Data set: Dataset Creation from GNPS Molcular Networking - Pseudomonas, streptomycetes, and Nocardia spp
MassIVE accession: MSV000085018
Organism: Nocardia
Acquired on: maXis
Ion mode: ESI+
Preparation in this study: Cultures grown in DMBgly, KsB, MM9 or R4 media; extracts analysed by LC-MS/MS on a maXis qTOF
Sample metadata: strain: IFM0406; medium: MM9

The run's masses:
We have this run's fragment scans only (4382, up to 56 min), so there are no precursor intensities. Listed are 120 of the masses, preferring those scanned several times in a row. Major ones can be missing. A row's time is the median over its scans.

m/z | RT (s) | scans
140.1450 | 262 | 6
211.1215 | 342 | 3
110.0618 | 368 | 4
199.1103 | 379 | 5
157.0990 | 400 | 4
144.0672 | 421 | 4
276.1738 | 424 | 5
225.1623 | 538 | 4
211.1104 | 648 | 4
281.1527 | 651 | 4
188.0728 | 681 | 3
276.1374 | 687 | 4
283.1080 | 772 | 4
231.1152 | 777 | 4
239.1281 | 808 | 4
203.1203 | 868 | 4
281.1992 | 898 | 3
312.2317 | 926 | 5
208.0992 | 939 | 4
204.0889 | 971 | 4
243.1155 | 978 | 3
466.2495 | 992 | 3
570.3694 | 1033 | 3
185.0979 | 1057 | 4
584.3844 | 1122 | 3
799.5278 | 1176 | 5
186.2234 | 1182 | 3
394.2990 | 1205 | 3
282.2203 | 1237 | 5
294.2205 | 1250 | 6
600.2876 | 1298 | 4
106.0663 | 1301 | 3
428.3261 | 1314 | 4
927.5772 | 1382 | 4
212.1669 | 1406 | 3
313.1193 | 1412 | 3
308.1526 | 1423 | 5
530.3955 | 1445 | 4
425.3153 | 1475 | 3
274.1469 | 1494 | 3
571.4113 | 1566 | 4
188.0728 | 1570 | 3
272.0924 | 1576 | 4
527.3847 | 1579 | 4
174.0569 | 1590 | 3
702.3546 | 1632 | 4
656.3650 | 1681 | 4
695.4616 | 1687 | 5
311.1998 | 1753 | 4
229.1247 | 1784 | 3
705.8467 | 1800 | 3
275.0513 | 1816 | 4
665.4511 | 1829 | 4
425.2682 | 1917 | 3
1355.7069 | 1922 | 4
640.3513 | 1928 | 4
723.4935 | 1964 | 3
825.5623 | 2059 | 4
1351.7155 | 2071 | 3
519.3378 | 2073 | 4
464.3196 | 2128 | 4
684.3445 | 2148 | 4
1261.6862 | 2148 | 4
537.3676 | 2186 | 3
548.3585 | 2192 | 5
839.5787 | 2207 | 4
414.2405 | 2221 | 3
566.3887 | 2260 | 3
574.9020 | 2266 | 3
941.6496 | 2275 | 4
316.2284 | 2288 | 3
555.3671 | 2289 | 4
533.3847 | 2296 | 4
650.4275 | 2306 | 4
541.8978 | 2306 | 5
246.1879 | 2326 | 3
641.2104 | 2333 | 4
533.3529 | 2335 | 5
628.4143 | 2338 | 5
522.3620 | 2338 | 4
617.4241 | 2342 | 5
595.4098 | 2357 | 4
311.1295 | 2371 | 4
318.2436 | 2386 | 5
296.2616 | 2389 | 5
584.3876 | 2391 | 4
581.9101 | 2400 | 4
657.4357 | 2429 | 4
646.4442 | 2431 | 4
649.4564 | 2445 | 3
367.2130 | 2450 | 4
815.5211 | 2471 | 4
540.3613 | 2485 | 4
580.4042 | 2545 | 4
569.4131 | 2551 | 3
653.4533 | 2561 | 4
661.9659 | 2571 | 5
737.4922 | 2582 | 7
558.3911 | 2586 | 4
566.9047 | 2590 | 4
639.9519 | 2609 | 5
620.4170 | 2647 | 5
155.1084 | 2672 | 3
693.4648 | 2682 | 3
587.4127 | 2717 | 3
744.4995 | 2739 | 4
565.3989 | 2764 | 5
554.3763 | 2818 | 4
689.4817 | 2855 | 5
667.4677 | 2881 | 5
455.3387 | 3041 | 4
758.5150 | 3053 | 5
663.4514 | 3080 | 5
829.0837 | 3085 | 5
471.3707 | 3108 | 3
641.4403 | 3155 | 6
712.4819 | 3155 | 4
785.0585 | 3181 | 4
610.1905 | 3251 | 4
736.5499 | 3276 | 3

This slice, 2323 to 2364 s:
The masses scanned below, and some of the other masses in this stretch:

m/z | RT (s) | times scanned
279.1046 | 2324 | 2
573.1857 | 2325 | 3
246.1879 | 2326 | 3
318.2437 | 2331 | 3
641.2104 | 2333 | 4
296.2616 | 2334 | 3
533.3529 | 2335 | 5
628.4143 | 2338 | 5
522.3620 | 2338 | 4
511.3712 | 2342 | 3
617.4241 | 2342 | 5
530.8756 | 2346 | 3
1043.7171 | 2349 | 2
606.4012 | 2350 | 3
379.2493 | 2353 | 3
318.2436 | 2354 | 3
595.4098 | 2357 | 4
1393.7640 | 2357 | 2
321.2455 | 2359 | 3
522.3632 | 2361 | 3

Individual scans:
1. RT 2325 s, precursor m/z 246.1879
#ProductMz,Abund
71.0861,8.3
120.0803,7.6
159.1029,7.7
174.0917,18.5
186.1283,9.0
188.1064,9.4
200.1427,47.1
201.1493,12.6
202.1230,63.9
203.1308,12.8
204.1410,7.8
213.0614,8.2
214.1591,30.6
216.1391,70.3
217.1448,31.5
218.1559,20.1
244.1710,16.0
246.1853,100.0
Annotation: Likely formula C16H23NO ([M+H]+, ion C16H24NO+). Estimated probability 0.89.
Fragment ions:
  71.0861 C5H11+
  120.0803 C8H10N+
  174.0917 C11H12NO+ (loss of C5H12)
  186.1283 C13H16N+ (loss of C3H8O)
  188.1064 C12H14NO+ (loss of C4H10)
  200.1427 C14H18N+ (loss of C2H6O)
  202.1230 C13H16NO+ (loss of C3H8)
  203.1308 C13H17NO+•
  214.1591 C15H20N+ (loss of CH4O)
  216.1391 C14H18NO+ (loss of C2H6)
  246.1853 C16H24NO+ (precursor)

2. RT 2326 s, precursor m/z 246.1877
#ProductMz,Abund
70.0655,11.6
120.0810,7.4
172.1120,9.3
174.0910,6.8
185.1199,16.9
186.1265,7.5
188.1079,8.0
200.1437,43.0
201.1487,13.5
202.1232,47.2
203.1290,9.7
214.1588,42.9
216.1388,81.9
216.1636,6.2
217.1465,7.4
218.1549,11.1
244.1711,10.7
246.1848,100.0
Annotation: Likely formula C16H23NO ([M+H]+, ion C16H24NO+). Estimated probability 0.89.
Fragment ions:
  70.0655 C4H8N+
  120.0810 C8H10N+
  172.1120 C12H14N+ (loss of C4H10O)
  174.0910 C11H12NO+ (loss of C5H12)
  185.1199 C13H15N+•
  186.1265 C13H16N+ (loss of C3H8O)
  188.1079 C12H14NO+ (loss of C4H10)
  200.1437 C14H18N+ (loss of C2H6O)
  202.1232 C13H16NO+ (loss of C3H8)
  214.1588 C15H20N+ (loss of CH4O)
  216.1388 C14H18NO+ (loss of C2H6)
  218.1549 C14H20NO+ (loss of C2H4)
  246.1848 C16H24NO+ (precursor)

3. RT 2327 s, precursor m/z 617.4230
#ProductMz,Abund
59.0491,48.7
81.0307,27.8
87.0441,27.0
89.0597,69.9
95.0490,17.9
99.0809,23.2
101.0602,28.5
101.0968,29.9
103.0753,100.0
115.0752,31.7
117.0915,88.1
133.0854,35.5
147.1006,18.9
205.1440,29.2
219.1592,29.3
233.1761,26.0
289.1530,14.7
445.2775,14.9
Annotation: Small ions: 117.0915 C6H13O2+, 101.0968 C6H13O+, 89.0597 C4H9O2+, 87.0441 C4H7O2+, 59.0491 C3H7O+. Candidate ion formulas, none certain: C35H57N2O7+ 0.18. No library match.

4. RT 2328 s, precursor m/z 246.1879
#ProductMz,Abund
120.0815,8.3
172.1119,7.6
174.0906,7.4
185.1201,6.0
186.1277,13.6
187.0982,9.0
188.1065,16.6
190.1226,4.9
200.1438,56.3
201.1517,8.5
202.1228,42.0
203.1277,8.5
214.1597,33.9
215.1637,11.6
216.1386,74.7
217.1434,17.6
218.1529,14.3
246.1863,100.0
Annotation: The ion is C16H24NO+. Estimated probability 1.00.
Fragment ions:
  120.0815 C8H10N+
  172.1119 C12H14N+ (loss of C4H10O)
  174.0906 C11H12NO+ (loss of C5H12)
  186.1277 C13H16N+ (loss of C3H8O)
  188.1065 C12H14NO+ (loss of C4H10)
  190.1226 C12H16NO+ (loss of C4H8)
  200.1438 C14H18N+ (loss of C2H6O)
  201.1517 C14H19N+•
  202.1228 C13H16NO+ (loss of C3H8)
  214.1597 C15H20N+ (loss of CH4O)
  216.1386 C14H18NO+ (loss of C2H6)
  218.1529 C14H20NO+ (loss of C2H4)
  246.1863 C16H24NO+ (precursor)

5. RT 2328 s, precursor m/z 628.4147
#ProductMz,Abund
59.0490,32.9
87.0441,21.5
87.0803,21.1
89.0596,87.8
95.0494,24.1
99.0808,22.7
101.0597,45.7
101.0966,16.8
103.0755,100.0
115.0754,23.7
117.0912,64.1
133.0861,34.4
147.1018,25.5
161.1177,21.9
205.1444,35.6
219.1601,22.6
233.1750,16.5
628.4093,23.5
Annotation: Small ions: 89.0596 C4H9O2+, 87.0441 C4H7O2+, 59.0490 C3H7O+. Formula: undetermined. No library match.

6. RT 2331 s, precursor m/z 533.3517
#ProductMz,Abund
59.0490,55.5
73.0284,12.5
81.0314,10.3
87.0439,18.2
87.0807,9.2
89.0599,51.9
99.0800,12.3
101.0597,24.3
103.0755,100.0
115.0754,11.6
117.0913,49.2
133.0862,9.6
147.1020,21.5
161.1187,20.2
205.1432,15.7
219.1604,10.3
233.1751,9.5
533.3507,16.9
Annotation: Small ions: 89.0599 C4H9O2+, 87.0439 C4H7O2+, 73.0284 C3H5O2+, 59.0490 C3H7O+. Formula: undetermined. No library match.

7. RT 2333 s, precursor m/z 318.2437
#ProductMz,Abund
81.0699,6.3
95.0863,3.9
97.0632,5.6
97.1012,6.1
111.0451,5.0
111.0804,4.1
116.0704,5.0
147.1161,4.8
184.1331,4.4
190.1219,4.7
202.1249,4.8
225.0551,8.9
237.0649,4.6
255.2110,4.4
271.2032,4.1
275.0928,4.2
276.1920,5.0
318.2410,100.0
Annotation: Tentative composition C18H33NNaO2+. Another ion of the same compound would help confirm this.

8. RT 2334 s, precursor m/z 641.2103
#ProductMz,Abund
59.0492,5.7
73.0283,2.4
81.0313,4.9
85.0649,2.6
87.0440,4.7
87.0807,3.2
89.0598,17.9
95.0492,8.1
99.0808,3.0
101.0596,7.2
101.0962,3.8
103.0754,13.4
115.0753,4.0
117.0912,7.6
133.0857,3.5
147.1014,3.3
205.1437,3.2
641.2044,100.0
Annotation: Small ions: 89.0598 C4H9O2+, 87.0440 C4H7O2+, 73.0283 C3H5O2+, 59.0492 C3H7O+. Formula: undetermined. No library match.

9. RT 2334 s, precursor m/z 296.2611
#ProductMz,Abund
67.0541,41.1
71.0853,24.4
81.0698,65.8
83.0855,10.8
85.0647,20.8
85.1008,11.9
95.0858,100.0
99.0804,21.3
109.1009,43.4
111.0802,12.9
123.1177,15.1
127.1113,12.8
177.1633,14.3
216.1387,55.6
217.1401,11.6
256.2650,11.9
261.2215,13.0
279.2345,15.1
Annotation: Tentative composition C18H34NO2+. Estimated probability 0.79.
Fragment ions:
  67.0541 C5H7+
  71.0853 C5H11+
  81.0698 C6H9+
  83.0855 C6H11+
  85.0647 C5H9O+
  85.1008 C6H13+
  95.0858 C7H11+
  99.0804 C6H11O+
  109.1009 C8H13+
  111.0802 C7H11O+
  123.1177 C9H15+
  127.1113 C8H15O+
  177.1633 C13H21+
  261.2215 C18H29O+ (loss of H2O + NH3)

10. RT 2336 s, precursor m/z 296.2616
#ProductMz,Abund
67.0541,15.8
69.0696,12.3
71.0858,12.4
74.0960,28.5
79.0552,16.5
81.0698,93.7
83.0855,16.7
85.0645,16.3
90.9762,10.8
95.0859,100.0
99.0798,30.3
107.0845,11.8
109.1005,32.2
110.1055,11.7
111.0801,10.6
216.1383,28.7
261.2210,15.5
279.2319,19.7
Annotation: Tentative composition C18H34NO2+. Estimated probability 0.79.
Fragment ions:
  67.0541 C5H7+
  69.0696 C5H9+
  71.0858 C5H11+
  79.0552 C6H7+
  81.0698 C6H9+
  83.0855 C6H11+
  85.0645 C5H9O+
  95.0859 C7H11+
  99.0798 C6H11O+
  107.0845 C8H11+
  109.1005 C8H13+
  111.0801 C7H11O+
  261.2210 C18H29O+ (loss of H2O + NH3)
  279.2319 C18H31O2+ (loss of NH3)

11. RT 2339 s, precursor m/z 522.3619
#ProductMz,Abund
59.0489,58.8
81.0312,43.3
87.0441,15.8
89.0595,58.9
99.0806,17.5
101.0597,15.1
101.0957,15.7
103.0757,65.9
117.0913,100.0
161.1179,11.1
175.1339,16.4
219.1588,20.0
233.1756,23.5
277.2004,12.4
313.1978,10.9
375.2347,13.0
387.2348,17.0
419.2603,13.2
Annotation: Small ions: 161.1179 C8H17O3+, 89.0595 C4H9O2+, 87.0441 C4H7O2+, 59.0489 C3H7O+. Formula: undetermined. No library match.

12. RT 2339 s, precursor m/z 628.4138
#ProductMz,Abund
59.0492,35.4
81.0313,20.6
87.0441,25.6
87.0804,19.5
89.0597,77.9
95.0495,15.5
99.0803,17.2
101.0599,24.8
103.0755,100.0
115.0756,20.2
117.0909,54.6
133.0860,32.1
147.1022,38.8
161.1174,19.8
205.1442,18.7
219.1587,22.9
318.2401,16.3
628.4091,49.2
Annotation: Small ions: 147.1022 C7H15O3+, 89.0597 C4H9O2+, 87.0441 C4H7O2+, 59.0492 C3H7O+. Candidate ion formulas, none certain: C33H58NO10+ 0.16. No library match.

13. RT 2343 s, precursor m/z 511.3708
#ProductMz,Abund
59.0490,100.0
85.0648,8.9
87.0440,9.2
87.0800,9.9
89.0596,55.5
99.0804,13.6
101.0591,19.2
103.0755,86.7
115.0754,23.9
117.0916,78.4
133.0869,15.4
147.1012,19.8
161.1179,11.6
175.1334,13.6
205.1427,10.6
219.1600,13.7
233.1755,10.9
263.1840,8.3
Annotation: Small ions: 161.1179 C8H17O3+, 117.0916 C6H13O2+, 89.0596 C4H9O2+, 87.0440 C4H7O2+, 59.0490 C3H7O+. Candidate ion formulas, none certain: C29H51O7+ 0.21. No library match.

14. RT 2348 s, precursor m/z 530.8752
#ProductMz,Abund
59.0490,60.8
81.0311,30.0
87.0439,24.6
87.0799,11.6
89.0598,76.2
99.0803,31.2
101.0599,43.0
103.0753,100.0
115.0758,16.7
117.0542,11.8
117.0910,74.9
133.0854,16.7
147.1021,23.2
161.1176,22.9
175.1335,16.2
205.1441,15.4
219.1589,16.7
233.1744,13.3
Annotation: Small ions: 117.0542 C5H9O3+, 89.0598 C4H9O2+, 87.0439 C4H7O2+, 59.0490 C3H7O+. Formula: undetermined. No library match.

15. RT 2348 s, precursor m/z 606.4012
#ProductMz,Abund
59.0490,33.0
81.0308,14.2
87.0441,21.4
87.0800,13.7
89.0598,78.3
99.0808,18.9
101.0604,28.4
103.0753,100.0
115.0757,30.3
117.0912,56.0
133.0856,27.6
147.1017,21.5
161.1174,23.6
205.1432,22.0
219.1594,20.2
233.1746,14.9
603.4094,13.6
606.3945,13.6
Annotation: Small ions: 101.0604 C5H9O2+, 89.0598 C4H9O2+, 87.0441 C4H7O2+, 59.0490 C3H7O+. Candidate ion formulas, none certain: C34H56NO8+ 0.12. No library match.

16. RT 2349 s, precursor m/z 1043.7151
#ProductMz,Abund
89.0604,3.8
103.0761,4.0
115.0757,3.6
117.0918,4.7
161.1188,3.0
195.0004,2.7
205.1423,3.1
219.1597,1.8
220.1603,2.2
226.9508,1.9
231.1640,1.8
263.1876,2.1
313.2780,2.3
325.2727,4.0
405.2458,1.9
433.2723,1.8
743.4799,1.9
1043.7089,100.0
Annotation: Small ions: 117.0918 C6H13O2+, 103.0761 C5H11O2+, 89.0604 C4H9O2+. Formula: undetermined. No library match.

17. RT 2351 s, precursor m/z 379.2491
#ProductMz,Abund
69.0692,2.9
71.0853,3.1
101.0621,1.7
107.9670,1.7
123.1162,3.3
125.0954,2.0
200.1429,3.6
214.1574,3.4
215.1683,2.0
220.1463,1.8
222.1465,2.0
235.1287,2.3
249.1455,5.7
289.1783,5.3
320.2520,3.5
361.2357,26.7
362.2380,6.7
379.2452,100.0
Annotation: Tentative composition C20H36NaO5+. This scan alone may not settle the call. Estimated probability 0.71.
Fragment ions:
  69.0692 C5H9+
  71.0853 C5H11+
  123.1162 C9H15+
  125.0954 C8H13O+
  249.1455 C13H22NaO3+
  361.2357 C20H34NaO4+ (loss of H2O)
  379.2452 C20H36NaO5+ (precursor)

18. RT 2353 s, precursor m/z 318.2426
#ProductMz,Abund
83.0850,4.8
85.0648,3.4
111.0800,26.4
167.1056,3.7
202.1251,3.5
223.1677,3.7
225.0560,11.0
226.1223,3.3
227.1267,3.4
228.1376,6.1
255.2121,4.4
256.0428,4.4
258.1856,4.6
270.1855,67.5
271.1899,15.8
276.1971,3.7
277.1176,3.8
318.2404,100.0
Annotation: Tentative composition C18H33NNaO2+. Another ion of the same compound would help confirm this.

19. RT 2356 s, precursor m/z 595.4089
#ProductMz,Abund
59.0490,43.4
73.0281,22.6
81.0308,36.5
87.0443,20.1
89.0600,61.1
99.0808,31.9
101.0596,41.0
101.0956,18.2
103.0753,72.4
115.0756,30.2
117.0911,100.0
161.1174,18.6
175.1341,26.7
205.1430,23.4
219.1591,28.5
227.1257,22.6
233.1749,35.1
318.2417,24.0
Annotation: Small ions: 89.0600 C4H9O2+, 87.0443 C4H7O2+, 73.0281 C3H5O2+, 59.0490 C3H7O+. Formula: undetermined. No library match.

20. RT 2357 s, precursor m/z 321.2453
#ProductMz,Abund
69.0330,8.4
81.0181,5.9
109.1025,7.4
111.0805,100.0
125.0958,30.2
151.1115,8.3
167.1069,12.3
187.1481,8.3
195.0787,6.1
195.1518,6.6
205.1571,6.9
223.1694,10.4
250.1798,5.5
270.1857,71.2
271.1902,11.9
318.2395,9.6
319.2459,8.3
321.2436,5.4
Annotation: Likely formula C20H32O3 ([M+H]+, ion C20H33O3+). Estimated probability 0.82.
Fragment ions:
  69.0330 C4H5O+
  111.0805 C7H11O+
  125.0958 C8H13O+
  151.1115 C10H15O+
  167.1069 C10H15O2+
  187.1481 C14H19+
  223.1694 C14H23O2+ (loss of C6H10O)
  321.2436 C20H33O3+ (precursor)

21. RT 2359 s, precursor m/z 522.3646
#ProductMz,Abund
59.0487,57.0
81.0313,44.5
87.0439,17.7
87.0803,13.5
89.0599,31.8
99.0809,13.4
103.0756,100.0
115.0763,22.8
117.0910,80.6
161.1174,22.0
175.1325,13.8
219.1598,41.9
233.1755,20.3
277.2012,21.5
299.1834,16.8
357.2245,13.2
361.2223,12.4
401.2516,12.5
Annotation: Small ions: 115.0763 C6H11O2+, 89.0599 C4H9O2+, 87.0439 C4H7O2+, 59.0487 C3H7O+. Formula: undetermined. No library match.

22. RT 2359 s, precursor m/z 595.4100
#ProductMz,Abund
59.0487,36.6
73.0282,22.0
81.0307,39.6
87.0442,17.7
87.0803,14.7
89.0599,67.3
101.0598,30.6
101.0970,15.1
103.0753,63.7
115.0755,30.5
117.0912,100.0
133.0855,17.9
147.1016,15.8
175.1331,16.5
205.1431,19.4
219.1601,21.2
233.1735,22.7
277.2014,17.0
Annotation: Candidate ion formulas, none certain: C30H59O11+ 0.59. If right, neutral C30H58O11, [M+H]+. Under C30H59O11+: fragment formulas: 277.2014 C14H29O5+, 233.1735 C12H25O4+, 219.1601 C11H23O4+, 205.1431 C10H21O4+, 175.1331 C9H19O3+, 147.1016 C7H15O3+, 133.0855 C6H13O3+, 117.0912 C6H13O2+, 115.0755 C6H11O2+, 103.0753 C5H11O2+, 101.0970 C6H13O+, 101.0598 C5H9O2+, 89.0599 C4H9O2+, 87.0803 C5H11O+, 87.0442 C4H7O2+, 73.0282 C3H5O2+, 59.0487 C3H7O+. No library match.

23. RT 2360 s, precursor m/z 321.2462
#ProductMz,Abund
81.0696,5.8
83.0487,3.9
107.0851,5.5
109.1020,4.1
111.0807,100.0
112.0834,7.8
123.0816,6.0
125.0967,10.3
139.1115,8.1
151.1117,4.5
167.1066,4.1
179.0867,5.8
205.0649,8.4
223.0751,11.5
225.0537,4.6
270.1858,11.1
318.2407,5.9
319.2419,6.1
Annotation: Likely formula C20H32O3 ([M+H]+, ion C20H33O3+). Estimated probability 0.82.
Fragment ions:
  81.0696 C6H9+
  107.0851 C8H11+
  109.1020 C8H13+
  111.0807 C7H11O+
  123.0816 C8H11O+
  125.0967 C8H13O+
  139.1115 C9H15O+
  151.1117 C10H15O+
  167.1066 C10H15O2+

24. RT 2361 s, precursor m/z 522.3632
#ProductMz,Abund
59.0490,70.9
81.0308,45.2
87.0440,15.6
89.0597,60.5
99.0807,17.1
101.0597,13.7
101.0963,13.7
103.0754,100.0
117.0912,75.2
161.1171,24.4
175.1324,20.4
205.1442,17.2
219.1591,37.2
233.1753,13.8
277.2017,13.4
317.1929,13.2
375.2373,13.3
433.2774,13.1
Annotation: Small ions: 89.0597 C4H9O2+, 87.0440 C4H7O2+, 59.0490 C3H7O+. Formula: undetermined. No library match.

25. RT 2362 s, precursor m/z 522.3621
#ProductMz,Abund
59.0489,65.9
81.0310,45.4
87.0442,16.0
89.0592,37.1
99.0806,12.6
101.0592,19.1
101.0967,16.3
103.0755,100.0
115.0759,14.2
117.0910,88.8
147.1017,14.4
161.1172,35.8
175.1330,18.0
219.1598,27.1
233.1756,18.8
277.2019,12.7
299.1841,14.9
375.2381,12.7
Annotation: Small ions: 101.0967 C6H13O+, 89.0592 C4H9O2+, 87.0442 C4H7O2+, 59.0489 C3H7O+. Formula: undetermined. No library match.

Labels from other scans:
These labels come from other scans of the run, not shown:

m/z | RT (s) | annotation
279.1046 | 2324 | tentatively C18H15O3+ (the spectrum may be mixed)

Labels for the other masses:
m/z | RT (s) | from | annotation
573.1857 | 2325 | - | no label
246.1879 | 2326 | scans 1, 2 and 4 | probably C16H23NO [M+H]+
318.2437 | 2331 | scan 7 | tentatively C18H33NNaO2+
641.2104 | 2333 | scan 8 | no label
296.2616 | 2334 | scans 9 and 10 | tentatively C18H34NO2+
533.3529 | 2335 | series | probably an ethoxylated polymer, in a series 44.026 Da apart in neutral mass
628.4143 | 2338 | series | probably an ethoxylated polymer, in a series 44.026 Da apart in neutral mass
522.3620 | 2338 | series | probably an ethoxylated polymer, in a series 44.026 Da apart in neutral mass
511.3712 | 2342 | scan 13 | no label
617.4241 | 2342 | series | probably an ethoxylated polymer, in a series 44.026 Da apart in neutral mass
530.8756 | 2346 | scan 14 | no label
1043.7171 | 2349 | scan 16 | no label
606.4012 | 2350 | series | probably an ethoxylated polymer, in a series 44.026 Da apart in neutral mass
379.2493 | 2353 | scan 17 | tentatively C20H36NaO5+
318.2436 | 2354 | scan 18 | tentatively C18H33NNaO2+
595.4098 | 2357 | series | probably an ethoxylated polymer, in a series 44.026 Da apart in neutral mass
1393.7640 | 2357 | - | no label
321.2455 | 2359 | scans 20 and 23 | probably C20H32O3 [M+H]+
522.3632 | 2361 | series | probably an ethoxylated polymer, in a series 44.026 Da apart in neutral mass